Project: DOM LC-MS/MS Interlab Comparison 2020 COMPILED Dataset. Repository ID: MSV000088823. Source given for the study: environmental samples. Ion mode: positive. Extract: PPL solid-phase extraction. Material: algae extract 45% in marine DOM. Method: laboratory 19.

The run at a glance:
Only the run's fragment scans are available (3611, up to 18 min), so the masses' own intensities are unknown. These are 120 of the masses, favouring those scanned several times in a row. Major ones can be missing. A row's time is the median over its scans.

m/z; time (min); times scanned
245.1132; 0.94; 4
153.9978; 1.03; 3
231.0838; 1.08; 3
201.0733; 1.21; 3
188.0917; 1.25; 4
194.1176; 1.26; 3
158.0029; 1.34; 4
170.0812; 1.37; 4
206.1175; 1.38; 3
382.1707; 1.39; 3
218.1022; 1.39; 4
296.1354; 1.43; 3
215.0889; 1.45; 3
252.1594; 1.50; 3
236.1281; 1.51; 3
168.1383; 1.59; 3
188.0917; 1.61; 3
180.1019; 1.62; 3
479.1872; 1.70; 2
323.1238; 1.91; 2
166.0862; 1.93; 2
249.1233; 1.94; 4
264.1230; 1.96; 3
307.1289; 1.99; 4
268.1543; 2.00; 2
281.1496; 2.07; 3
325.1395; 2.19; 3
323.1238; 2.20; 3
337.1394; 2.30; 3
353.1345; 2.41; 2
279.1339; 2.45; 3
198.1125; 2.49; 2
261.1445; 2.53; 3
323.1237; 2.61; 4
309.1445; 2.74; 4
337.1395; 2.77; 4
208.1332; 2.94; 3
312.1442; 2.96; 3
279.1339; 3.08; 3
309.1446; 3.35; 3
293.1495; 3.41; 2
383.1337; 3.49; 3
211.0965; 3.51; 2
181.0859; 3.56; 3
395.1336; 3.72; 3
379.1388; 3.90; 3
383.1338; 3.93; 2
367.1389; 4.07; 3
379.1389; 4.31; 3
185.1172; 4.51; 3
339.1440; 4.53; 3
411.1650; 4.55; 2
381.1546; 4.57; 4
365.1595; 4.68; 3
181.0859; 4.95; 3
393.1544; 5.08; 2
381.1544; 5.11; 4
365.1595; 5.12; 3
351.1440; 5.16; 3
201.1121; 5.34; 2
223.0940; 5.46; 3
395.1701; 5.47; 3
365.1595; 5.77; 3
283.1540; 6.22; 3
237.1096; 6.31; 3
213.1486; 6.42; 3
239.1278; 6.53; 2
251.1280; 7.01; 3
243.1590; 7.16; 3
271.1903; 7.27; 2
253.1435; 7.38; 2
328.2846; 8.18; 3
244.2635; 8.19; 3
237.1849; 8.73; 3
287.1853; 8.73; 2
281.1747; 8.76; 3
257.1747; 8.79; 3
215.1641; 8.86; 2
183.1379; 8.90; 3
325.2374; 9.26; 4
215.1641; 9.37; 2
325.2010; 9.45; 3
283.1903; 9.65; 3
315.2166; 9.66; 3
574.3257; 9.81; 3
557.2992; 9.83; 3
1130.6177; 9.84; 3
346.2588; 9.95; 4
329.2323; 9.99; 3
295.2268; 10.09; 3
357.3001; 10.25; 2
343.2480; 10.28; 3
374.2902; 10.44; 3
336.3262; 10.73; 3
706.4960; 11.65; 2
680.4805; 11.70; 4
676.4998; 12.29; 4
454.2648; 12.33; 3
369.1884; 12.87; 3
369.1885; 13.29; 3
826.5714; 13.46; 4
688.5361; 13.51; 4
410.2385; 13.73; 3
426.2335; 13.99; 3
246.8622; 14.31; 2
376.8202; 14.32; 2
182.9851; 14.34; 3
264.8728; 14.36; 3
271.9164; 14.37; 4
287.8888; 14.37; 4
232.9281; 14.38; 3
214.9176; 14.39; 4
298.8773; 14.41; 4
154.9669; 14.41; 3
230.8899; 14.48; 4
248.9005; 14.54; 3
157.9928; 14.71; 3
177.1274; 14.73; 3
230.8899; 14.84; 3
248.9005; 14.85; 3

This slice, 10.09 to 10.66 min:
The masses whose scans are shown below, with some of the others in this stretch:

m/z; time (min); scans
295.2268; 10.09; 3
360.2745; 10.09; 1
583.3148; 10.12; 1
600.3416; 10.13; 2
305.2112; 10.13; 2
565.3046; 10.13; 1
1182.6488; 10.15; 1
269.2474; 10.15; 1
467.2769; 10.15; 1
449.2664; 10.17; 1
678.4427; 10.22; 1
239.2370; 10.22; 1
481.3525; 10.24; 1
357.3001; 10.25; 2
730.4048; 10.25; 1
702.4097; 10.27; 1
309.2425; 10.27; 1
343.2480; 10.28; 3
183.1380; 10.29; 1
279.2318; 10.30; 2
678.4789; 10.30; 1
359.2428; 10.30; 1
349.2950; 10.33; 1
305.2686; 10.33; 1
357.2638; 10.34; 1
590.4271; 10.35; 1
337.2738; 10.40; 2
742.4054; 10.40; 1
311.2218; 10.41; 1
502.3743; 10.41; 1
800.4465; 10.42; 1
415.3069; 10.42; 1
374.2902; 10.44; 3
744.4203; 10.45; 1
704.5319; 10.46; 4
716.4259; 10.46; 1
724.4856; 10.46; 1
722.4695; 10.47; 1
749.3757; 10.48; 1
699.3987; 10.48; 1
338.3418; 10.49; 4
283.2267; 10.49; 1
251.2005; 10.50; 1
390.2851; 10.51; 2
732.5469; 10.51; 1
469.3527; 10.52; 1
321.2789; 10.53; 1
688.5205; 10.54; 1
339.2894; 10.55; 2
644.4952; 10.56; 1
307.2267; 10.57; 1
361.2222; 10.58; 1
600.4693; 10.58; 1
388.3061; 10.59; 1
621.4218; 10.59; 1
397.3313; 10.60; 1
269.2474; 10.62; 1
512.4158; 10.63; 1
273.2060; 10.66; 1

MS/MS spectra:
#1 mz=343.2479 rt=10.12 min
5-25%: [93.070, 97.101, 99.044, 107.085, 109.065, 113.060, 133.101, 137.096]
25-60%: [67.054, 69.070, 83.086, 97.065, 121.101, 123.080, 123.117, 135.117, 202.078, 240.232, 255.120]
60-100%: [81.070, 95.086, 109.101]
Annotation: C19H35O5+; most likely C19H34O5 as [M+H]+. No structure assigned. (p = 0.85).
Peak assignments:
  135.117 C10H15+
  133.101 C10H13+
  113.060 C6H9O2+
  109.101 C8H13+
  109.065 C7H9O+
  107.085 C8H11+
  99.044 C5H7O2+
  97.101 C7H13+
  97.065 C6H9O+
  95.086 C7H11+
  93.070 C7H9+
  83.086 C6H11+
  81.070 C6H9+
  69.070 C5H9+
  67.054 C5H7+

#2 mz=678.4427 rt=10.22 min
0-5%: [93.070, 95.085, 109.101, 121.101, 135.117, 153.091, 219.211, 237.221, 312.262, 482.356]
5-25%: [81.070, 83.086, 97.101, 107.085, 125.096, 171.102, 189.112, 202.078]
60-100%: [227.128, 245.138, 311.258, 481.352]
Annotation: C34H64NO12+; most likely C34H60O12 as [M+NH4]+. No structure assigned. (p = 0.96).
Peak assignments:
  481.352 C28H49O6+
  311.258 C19H35O3+
  245.138 C12H21O5+
  237.221 C16H29O+
  227.128 C12H19O4+
  189.112 C9H17O4+
  171.102 C9H15O3+
  135.117 C10H15+
  125.096 C8H13O+
  107.085 C8H11+
  97.101 C7H13+
  83.086 C6H11+
  81.070 C6H9+

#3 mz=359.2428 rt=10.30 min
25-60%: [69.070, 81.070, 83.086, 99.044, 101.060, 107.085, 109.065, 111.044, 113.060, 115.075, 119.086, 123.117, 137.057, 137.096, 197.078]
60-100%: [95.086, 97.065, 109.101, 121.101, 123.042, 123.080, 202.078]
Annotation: The ion is C19H35O6+. Another ion of the same compound would help confirm this. (p = 0.92).
Peak assignments:
  119.086 C9H11+
  115.075 C6H11O2+
  113.060 C6H9O2+
  111.044 C6H7O2+
  109.101 C8H13+
  109.065 C7H9O+
  107.085 C8H11+
  101.060 C5H9O2+
  99.044 C5H7O2+
  97.065 C6H9O+
  95.086 C7H11+
  83.086 C6H11+
  81.070 C6H9+
  69.070 C5H9+

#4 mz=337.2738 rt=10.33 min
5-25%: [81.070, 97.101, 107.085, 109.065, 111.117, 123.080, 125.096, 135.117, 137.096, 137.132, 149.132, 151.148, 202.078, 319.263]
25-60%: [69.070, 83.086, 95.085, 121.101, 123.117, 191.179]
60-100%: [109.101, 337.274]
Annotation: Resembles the [M+H]+ spectrum of FA 18:2 (m/z 281.2475); the precursor differs by +C3H4O. Ion C21H37O3+, neutral C21H36O3. The scaffold is a hypothesis.
Peak assignments:
  337.274 C21H37O3+ (precursor)
  319.263 C21H35O2+
  151.148 C11H19+
  149.132 C11H17+
  137.132 C10H17+
  135.117 C10H15+
  125.096 C8H13O+
  111.117 C8H15+
  109.101 C8H13+
  107.085 C8H11+
  97.101 C7H13+
  95.085 C7H11+
  83.086 C6H11+
  81.070 C6H9+
  69.070 C5H9+

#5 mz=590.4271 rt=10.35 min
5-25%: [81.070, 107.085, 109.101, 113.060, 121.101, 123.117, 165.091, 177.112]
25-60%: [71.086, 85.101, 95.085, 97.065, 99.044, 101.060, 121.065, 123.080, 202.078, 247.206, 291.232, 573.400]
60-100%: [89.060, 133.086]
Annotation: Ion formula probably C31H60NO9+. (p = 0.58).
Peak assignments:
  573.400 C31H57O9+
  291.232 C19H31O2+
  247.206 C17H27O+
  165.091 C10H13O2+
  121.065 C8H9O+
  113.060 C6H9O2+
  109.101 C8H13+
  107.085 C8H11+
  101.060 C5H9O2+
  99.044 C5H7O2+
  97.065 C6H9O+
  95.085 C7H11+
  85.101 C6H13+
  81.070 C6H9+
  71.086 C5H11+
Chance of each structure for C31H56O9 [M+NH4]+:
  CCCCCCCCCc1ccc(OCCOCCOCCOCCOCCOCCOCCOCCO)cc1, p=44%
  something else, p=56%

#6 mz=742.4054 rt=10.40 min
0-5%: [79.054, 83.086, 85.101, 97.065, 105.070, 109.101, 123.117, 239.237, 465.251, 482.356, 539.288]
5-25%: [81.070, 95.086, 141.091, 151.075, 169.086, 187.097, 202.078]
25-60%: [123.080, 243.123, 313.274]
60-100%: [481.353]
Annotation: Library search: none. No formula scored well. Fragments with one fitting formula: 169.086 C9H13O3+, 151.075 C9H11O2+, 141.091 C8H13O2+, 95.086 C7H11+, 81.070 C6H9+.

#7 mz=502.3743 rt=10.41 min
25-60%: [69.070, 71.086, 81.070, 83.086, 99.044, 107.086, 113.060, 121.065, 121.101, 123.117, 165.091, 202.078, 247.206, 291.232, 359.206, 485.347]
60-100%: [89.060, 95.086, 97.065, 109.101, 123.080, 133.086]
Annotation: C27H52NO7+; most likely C27H48O7 as [M+NH4]+. No structure assigned. A better scan would help confirm this. (p = 0.86).
Peak assignments:
  485.347 C27H49O7+
  359.206 C18H31O7+
  247.206 C17H27O+
  165.091 C10H13O2+
  121.065 C8H9O+
  113.060 C6H9O2+
  109.101 C8H13+
  107.086 C8H11+
  99.044 C5H7O2+
  97.065 C6H9O+
  95.086 C7H11+
  83.086 C6H11+
  81.070 C6H9+
  71.086 C5H11+
  69.070 C5H9+
Chance of each structure for C27H48O7 [M+NH4]+:
  CCCCCCC(C)(C)c1ccc(OCCOCCOCCOCCOCCOCCO)cc1, p=17%
  CCCCCCCCCc1ccc(OCCOCCOCCOCCOCCOCCO)cc1, p=11%
  something else, p=72%

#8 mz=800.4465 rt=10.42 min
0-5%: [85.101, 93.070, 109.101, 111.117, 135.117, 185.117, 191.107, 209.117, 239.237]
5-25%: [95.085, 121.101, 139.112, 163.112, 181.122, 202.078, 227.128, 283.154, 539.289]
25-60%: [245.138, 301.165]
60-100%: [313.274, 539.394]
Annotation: Tentatively the lipid SQDG 28:2;O3 (C37H66O15S, [M+NH4]+). (p = 0.75).
Peak assignments:
  539.394 C31H55O7+
  539.289 C25H47O10S+
  313.274 C19H37O3+
  301.165 C15H25O6+
  283.154 C15H23O5+
  245.138 C12H21O5+
  227.128 C12H19O4+
  209.117 C12H17O3+
  181.122 C11H17O2+
  163.112 C11H15O+
  139.112 C9H15O+
  135.117 C10H15+
  109.101 C8H13+
  95.085 C7H11+

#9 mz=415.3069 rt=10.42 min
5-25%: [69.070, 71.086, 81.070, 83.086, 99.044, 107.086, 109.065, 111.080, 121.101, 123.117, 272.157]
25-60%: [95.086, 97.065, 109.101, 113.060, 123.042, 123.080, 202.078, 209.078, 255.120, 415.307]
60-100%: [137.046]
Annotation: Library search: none. No formula scored well. Fragments with one fitting formula: 137.046 C5H5N4O+, 113.060 C6H9O2+, 111.080 C7H11O+, 109.101 C8H13+, 109.065 C7H9O+, 107.086 C8H11+, 99.044 C5H7O2+, 97.065 C6H9O+, 95.086 C7H11+, 83.086 C6H11+, 81.070 C6H9+, 71.086 C5H11+, 69.070 C5H9+.

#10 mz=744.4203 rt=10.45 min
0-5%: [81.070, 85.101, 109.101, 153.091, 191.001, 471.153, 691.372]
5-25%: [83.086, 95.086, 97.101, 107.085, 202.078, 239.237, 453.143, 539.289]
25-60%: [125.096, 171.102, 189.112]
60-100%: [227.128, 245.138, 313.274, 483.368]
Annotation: Tentatively the lipid SQDG 25:1;O2 (C34H62O14S, [M+NH4]+). (p = 0.90).
Peak assignments:
  691.372 C34H59O12S+
  539.289 C25H47O10S+
  483.368 C28H51O6+
  313.274 C19H37O3+
  245.138 C12H21O5+
  239.237 C16H31O+
  227.128 C12H19O4+
  189.112 C9H17O4+
  171.102 C9H15O3+
  125.096 C8H13O+
  109.101 C8H13+
  107.085 C8H11+
  97.101 C7H13+
  95.086 C7H11+
  85.101 C6H13+
  83.086 C6H11+
  81.070 C6H9+

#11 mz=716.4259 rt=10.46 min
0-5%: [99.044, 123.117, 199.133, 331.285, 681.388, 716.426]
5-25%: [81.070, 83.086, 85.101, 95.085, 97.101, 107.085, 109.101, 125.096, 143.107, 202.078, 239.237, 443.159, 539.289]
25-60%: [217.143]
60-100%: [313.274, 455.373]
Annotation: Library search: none. No formula scored well. Fragments with one fitting formula: 143.107 C8H15O2+, 125.096 C8H13O+, 109.101 C8H13+, 107.085 C8H11+, 97.101 C7H13+, 95.085 C7H11+, 85.101 C6H13+, 83.086 C6H11+, 81.070 C6H9+.

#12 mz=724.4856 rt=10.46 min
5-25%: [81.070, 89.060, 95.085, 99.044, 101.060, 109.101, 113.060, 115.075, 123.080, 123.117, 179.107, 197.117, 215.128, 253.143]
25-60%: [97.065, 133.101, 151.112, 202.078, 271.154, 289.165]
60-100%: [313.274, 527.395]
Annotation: Tentatively the lipid MGDG 27:1;O3 (C36H66O13, [M+NH4]+). (p = 0.85).
Peak assignments:
  527.395 C30H55O7+
  313.274 C19H37O3+
  289.165 C14H25O6+
  271.154 C14H23O5+
  253.143 C14H21O4+
  215.128 C11H19O4+
  197.117 C11H17O3+
  179.107 C11H15O2+
  151.112 C10H15O+
  133.101 C10H13+
  115.075 C6H11O2+
  113.060 C6H9O2+
  109.101 C8H13+
  101.060 C5H9O2+
  99.044 C5H7O2+
  97.065 C6H9O+
  95.085 C7H11+
  89.060 C4H9O2+
  81.070 C6H9+

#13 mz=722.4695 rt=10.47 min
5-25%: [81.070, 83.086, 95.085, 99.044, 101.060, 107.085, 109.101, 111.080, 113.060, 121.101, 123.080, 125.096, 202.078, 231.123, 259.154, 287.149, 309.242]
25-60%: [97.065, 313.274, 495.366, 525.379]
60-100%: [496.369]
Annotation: C36H68NO13+; most likely C36H64O13 as [M+NH4]+. No structure assigned. A better scan would help confirm this. (p = 0.83).
Peak assignments:
  525.379 C30H53O7+
  313.274 C19H37O3+
  309.242 C19H33O3+
  287.149 C14H23O6+
  259.154 C13H23O5+
  231.123 C11H19O5+
  125.096 C8H13O+
  113.060 C6H9O2+
  111.080 C7H11O+
  109.101 C8H13+
  107.085 C8H11+
  101.060 C5H9O2+
  99.044 C5H7O2+
  97.065 C6H9O+
  95.085 C7H11+
  83.086 C6H11+
  81.070 C6H9+

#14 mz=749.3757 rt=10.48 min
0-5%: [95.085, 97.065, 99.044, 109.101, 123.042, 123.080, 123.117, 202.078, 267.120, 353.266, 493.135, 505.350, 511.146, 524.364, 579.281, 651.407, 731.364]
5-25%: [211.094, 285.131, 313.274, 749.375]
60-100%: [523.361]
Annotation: Appears at about the same time as scan 10, and together they fit one molecule, C34H62O14S, as [M+NH4]+ there and [M+Na]+ here. Tentatively the lipid SQDG 25:1;O2 (C34H62O14S, [M+Na]+). Another ion of the same compound would help confirm this. (p = 0.84).
Peak assignments:
  749.375 C34H62NaO14S+ (precursor)
  523.361 C28H52NaO7+
  313.274 C19H37O3+
  211.094 C9H16NaO4+

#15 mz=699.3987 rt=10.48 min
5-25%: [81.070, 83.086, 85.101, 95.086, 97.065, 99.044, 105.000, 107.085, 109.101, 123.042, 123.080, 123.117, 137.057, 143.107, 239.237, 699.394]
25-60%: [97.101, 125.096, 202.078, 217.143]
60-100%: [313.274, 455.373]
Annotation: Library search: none. Tentative formulas, best first: C42H55N2O7+, score 0.15. Fragments with one fitting formula: 143.107 C8H15O2+, 125.096 C8H13O+, 109.101 C8H13+, 107.085 C8H11+, 99.044 C5H7O2+, 97.101 C7H13+, 97.065 C6H9O+, 95.086 C7H11+, 85.101 C6H13+, 83.086 C6H11+, 81.070 C6H9+.

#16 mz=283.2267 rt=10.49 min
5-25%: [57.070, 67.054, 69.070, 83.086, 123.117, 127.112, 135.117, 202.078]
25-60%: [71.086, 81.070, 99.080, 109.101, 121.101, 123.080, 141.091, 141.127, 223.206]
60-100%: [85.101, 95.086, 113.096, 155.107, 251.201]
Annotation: Tentatively the lipid FA 16:2;O methyl ester (C17H30O3, [M+H]+). (p = 0.60).
Peak assignments:
  251.201 C16H27O2+
  223.206 C15H27O+
  155.107 C9H15O2+
  141.127 C9H17O+
  141.091 C8H13O2+
  135.117 C10H15+
  127.112 C8H15O+
  113.096 C7H13O+
  109.101 C8H13+
  99.080 C6H11O+
  95.086 C7H11+
  85.101 C6H13+
  83.086 C6H11+
  81.070 C6H9+
  71.086 C5H11+
  69.070 C5H9+
  67.054 C5H7+
  57.070 C4H9+

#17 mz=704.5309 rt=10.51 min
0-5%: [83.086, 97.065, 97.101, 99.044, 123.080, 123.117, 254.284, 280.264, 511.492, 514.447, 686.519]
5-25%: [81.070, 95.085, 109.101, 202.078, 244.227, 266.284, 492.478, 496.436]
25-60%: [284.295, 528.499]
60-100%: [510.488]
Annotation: Tentatively Alpha-Galactouronosylceramide II, CCCCCCCCCCCCCCCC(O)C(COC1OC(C(=O)O)C(O)C(O)C1O)NC(=O)C(O)CCCCCCCCCCCC or a related isomer (C38H73NO10, [M+H]+). (p = 0.67).
Peak assignments:
  686.519 C38H72NO9+
  528.499 C32H66NO4+
  510.488 C32H64NO3+
  496.436 C30H58NO4+
  492.478 C32H62NO2+
  284.295 C18H38NO+
  266.284 C18H36N+
  254.284 C17H36N+
  244.227 C14H30NO2+
  109.101 C8H13+
  95.085 C7H11+
  83.086 C6H11+
  81.070 C6H9+

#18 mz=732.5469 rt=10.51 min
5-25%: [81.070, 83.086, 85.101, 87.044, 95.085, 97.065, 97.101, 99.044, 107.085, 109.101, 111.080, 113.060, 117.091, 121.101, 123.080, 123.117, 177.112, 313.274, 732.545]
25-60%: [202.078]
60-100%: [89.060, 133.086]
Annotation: C36H78NO13+; most likely C36H74O13 as [M+NH4]+. No structure assigned. (p = 0.75).
Peak assignments:
  732.545 C36H78NO13+ (precursor)
  313.274 C19H37O3+
  177.112 C8H17O4+
  133.086 C6H13O3+
  117.091 C6H13O2+
  113.060 C6H9O2+
  111.080 C7H11O+
  109.101 C8H13+
  107.085 C8H11+
  99.044 C5H7O2+
  97.101 C7H13+
  97.065 C6H9O+
  95.085 C7H11+
  89.060 C4H9O2+
  87.044 C4H7O2+
  85.101 C6H13+
  83.086 C6H11+
  81.070 C6H9+
Chance of each structure for C36H74O13 [M+NH4]+:
  CCCCCCCCCCCCOCCOCCOCCOCCOCCOCCOCCOCCOCCOCCOCCOCCO, p=38%
  something else, p=62%

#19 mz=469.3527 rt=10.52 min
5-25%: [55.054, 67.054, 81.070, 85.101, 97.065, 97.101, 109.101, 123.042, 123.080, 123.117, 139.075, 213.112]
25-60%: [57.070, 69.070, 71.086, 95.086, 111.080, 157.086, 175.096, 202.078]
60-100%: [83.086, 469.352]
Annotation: Ion formula probably C27H49O6+. (p = 0.88).
Peak assignments:
  469.352 C27H49O6+ (precursor)
  213.112 C11H17O4+
  175.096 C8H15O4+
  157.086 C8H13O3+
  139.075 C8H11O2+
  111.080 C7H11O+
  109.101 C8H13+
  97.101 C7H13+
  97.065 C6H9O+
  95.086 C7H11+
  85.101 C6H13+
  83.086 C6H11+
  81.070 C6H9+
  71.086 C5H11+
  69.070 C5H9+
  67.054 C5H7+
  57.070 C4H9+
  55.054 C4H7+

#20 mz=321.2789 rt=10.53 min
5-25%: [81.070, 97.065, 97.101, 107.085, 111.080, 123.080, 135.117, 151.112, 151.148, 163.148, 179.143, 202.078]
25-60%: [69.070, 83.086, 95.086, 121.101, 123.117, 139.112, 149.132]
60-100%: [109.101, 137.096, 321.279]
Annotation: The ion is C21H37O2+. (p = 0.98).
Peak assignments:
  321.279 C21H37O2+ (precursor)
  179.143 C12H19O+
  163.148 C12H19+
  151.148 C11H19+
  151.112 C10H15O+
  149.132 C11H17+
  139.112 C9H15O+
  135.117 C10H15+
  111.080 C7H11O+
  109.101 C8H13+
  107.085 C8H11+
  97.101 C7H13+
  97.065 C6H9O+
  95.086 C7H11+
  83.086 C6H11+
  81.070 C6H9+
  69.070 C5H9+

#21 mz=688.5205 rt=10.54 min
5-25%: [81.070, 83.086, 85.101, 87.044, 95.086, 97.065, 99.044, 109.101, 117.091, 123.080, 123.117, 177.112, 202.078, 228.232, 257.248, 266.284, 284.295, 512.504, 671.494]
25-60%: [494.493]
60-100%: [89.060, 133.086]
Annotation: The ion is C34H74NO12+. (p = 0.96).
Peak assignments:
  671.494 C34H71O12+
  512.504 C32H66NO3+
  494.493 C32H64NO2+
  284.295 C18H38NO+
  266.284 C18H36N+
  257.248 C16H33O2+
  228.232 C14H30NO+
  177.112 C8H17O4+
  133.086 C6H13O3+
  117.091 C6H13O2+
  109.101 C8H13+
  99.044 C5H7O2+
  97.065 C6H9O+
  95.086 C7H11+
  89.060 C4H9O2+
  87.044 C4H7O2+
  85.101 C6H13+
  83.086 C6H11+
  81.070 C6H9+

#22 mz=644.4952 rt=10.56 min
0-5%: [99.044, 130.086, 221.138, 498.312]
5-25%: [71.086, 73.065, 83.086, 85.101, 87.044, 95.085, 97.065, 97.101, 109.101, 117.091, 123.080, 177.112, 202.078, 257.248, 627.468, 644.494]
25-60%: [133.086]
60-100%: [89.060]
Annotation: Tentatively CCCCCCCCCCCCOCCOCCOCCOCCOCCOCCOCCOCCOCCOCCO or a related isomer (C32H66O11, [M+NH4]+). (p = 0.63). Likely class: Organooxygen compounds.
Peak assignments:
  644.494 C32H70NO11+ (precursor)
  627.468 C32H67O11+
  257.248 C16H33O2+
  221.138 C10H21O5+
  177.112 C8H17O4+
  133.086 C6H13O3+
  117.091 C6H13O2+
  109.101 C8H13+
  99.044 C5H7O2+
  97.101 C7H13+
  97.065 C6H9O+
  95.085 C7H11+
  89.060 C4H9O2+
  87.044 C4H7O2+
  85.101 C6H13+
  83.086 C6H11+
  73.065 C4H9O+
  71.086 C5H11+

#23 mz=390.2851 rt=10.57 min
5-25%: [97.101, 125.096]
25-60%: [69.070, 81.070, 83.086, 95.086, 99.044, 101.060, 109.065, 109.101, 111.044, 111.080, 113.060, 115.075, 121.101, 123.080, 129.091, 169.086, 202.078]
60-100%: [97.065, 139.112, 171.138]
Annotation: Ion formula probably C20H40NO6+. (p = 0.60).
Peak assignments:
  171.138 C10H19O2+
  169.086 C9H13O3+
  139.112 C9H15O+
  129.091 C7H13O2+
  125.096 C8H13O+
  115.075 C6H11O2+
  113.060 C6H9O2+
  111.080 C7H11O+
  111.044 C6H7O2+
  109.101 C8H13+
  109.065 C7H9O+
  101.060 C5H9O2+
  99.044 C5H7O2+
  97.101 C7H13+
  97.065 C6H9O+
  95.086 C7H11+
  83.086 C6H11+
  81.070 C6H9+
  69.070 C5H9+
Chance of each structure for C20H36O6 [M+NH4]+:
  CCC1OC(=O)C(C)C(O)CC(O)C(C)CC(C)C(=O)C(C)C(O)C1C, p=10%
  8,8a-Deoxyoleandolide, CC1CC(C)C(O)C(C)C(O)C(C)C(=O)OC(C)C(C)C(O)C(C)C1=O, p=9%
  CCC1OC(=O)C(C)C(O)C(C)C(O)C(C)CC(C)C(=O)CC(O)C1C, p=4%
  something else, p=77%

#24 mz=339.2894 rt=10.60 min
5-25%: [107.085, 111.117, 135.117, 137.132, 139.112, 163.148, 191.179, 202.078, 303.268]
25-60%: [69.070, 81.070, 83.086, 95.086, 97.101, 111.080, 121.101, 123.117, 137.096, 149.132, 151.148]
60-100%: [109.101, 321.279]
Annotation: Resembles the [M+H]+ spectrum of FA 18:1 (m/z 283.2632); the precursor differs by +C3H4O. So [M+H]+ of C21H38O3. The scaffold is a hypothesis.
Peak assignments:
  321.279 C21H37O2+
  303.268 C21H35O+
  191.179 C14H23+
  163.148 C12H19+
  151.148 C11H19+
  149.132 C11H17+
  139.112 C9H15O+
  137.132 C10H17+
  135.117 C10H15+
  111.117 C8H15+
  111.080 C7H11O+
  109.101 C8H13+
  107.085 C8H11+
  97.101 C7H13+
  95.086 C7H11+
  83.086 C6H11+
  81.070 C6H9+
  69.070 C5H9+

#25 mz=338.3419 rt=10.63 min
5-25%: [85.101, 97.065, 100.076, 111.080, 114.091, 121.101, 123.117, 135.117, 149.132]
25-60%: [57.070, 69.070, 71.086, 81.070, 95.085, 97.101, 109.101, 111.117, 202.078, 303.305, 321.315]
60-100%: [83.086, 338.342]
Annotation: C22H44NO+; most likely C22H43NO as [M+H]+. No structure assigned. (p = 0.94). Likely class: Fatty Acyls.
Peak assignments:
  338.342 C22H44NO+ (precursor)
  321.315 C22H41O+
  303.305 C22H39+
  149.132 C11H17+
  135.117 C10H15+
  114.091 C6H12NO+
  111.117 C8H15+
  111.080 C7H11O+
  109.101 C8H13+
  100.076 C5H10NO+
  97.101 C7H13+
  97.065 C6H9O+
  95.085 C7H11+
  85.101 C6H13+
  83.086 C6H11+
  81.070 C6H9+
  71.086 C5H11+
  69.070 C5H9+
  57.070 C4H9+

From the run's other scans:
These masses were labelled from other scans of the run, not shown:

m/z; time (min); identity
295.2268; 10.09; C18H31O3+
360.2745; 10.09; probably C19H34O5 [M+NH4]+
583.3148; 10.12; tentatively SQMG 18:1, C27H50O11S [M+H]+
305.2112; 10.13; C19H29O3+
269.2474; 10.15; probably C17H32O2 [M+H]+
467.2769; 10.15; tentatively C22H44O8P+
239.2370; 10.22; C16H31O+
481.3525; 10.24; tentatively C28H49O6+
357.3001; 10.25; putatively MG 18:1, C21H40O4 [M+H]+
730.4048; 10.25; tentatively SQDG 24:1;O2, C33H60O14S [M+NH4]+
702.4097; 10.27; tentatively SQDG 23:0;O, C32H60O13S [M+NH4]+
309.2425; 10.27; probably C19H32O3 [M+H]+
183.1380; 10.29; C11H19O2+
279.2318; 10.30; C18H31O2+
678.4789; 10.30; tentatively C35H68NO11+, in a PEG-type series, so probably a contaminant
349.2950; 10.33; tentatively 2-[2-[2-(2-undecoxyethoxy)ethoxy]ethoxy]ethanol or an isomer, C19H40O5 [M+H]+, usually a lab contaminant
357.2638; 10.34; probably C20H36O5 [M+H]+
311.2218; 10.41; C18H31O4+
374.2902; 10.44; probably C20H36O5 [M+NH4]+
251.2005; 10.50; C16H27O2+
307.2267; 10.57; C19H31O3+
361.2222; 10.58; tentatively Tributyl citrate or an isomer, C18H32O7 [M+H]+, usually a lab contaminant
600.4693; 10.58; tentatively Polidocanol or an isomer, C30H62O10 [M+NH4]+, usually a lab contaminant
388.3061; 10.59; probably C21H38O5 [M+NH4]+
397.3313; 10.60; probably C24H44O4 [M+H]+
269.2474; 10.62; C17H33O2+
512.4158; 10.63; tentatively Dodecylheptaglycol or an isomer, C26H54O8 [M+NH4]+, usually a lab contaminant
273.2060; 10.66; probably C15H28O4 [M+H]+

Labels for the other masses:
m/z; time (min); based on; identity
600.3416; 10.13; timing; probably [M+NH4]+ of the molecule that gives 583.3148 (tentatively SQMG 18:1)
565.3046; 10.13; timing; probably [M+H-H2O]+ of the molecule that gives 583.3148 (tentatively SQMG 18:1)
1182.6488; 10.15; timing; probably [2M+NH4]+ of the molecule that gives 583.3148 (tentatively SQMG 18:1)
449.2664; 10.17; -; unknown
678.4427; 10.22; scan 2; probably C34H60O12 [M+NH4]+
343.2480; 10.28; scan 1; probably C19H34O5 [M+H]+
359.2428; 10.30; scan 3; probably C19H35O6+
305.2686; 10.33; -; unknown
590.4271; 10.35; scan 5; tentatively C31H60NO9+, in a PEG-type series, so probably a contaminant
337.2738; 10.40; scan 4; probably C21H36O3 [M+H]+
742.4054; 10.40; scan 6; unknown
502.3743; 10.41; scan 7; probably C27H48O7 [M+NH4]+, in a PEG-type series, so probably a contaminant
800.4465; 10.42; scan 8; tentatively SQDG 28:2;O3, C37H66O15S [M+NH4]+
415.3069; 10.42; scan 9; unknown
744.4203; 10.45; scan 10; tentatively SQDG 25:1;O2, C34H62O14S [M+NH4]+
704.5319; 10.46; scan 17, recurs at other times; tentatively Alpha-Galactouronosylceramide II or an isomer, C38H73NO10 [M+H]+ (perhaps background, or a peak's tail)
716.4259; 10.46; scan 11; unknown
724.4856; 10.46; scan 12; tentatively MGDG 27:1;O3, C36H66O13 [M+NH4]+
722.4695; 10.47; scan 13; probably C36H64O13 [M+NH4]+
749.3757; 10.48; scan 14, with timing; probably [M+Na]+ of the molecule that gives 744.4203 (tentatively SQDG 25:1;O2)
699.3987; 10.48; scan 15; unknown
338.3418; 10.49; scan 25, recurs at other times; probably C22H43NO [M+H]+ (perhaps background, or a peak's tail)
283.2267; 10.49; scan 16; tentatively FA 16:2;O methyl ester, C17H30O3 [M+H]+
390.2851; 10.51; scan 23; tentatively C20H40NO6+
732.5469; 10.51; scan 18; probably C36H74O13 [M+NH4]+, in a PEG-type series, so probably a contaminant
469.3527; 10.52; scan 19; tentatively C27H49O6+
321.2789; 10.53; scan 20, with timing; probably [M+H-H2O]+ of the molecule that gives 339.2894 (C21H38O3)
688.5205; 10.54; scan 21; C34H74NO12+, in a PEG-type series, so probably a contaminant
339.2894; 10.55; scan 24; probably C21H38O3 [M+H]+
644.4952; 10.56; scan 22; tentatively CCCCCCCCCCCCOCCOCCOCCOCCOCCOCCOCCOCCOCCOCCO or an isomer, C32H66O11 [M+NH4]+, usually a lab contaminant
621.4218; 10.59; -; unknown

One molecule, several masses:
- At 10.12 min, 4 masses probably come from one molecule, tentatively SQMG 18:1 (C27H50O11S): 583.3148 [M+H]+, 600.3416 [M+NH4]+, 565.3046 [M+H-H2O]+ and 1182.6488 [2M+NH4]+.
- At 10.45 min, 2 masses probably come from one molecule, tentatively SQDG 25:1;O2 (C34H62O14S): 744.4203 [M+NH4]+ and 749.3757 [M+Na]+.
- At 10.55 min, 2 masses probably come from one molecule, C21H38O3: 339.2894 [M+H]+ and 321.2789 [M+H-H2O]+.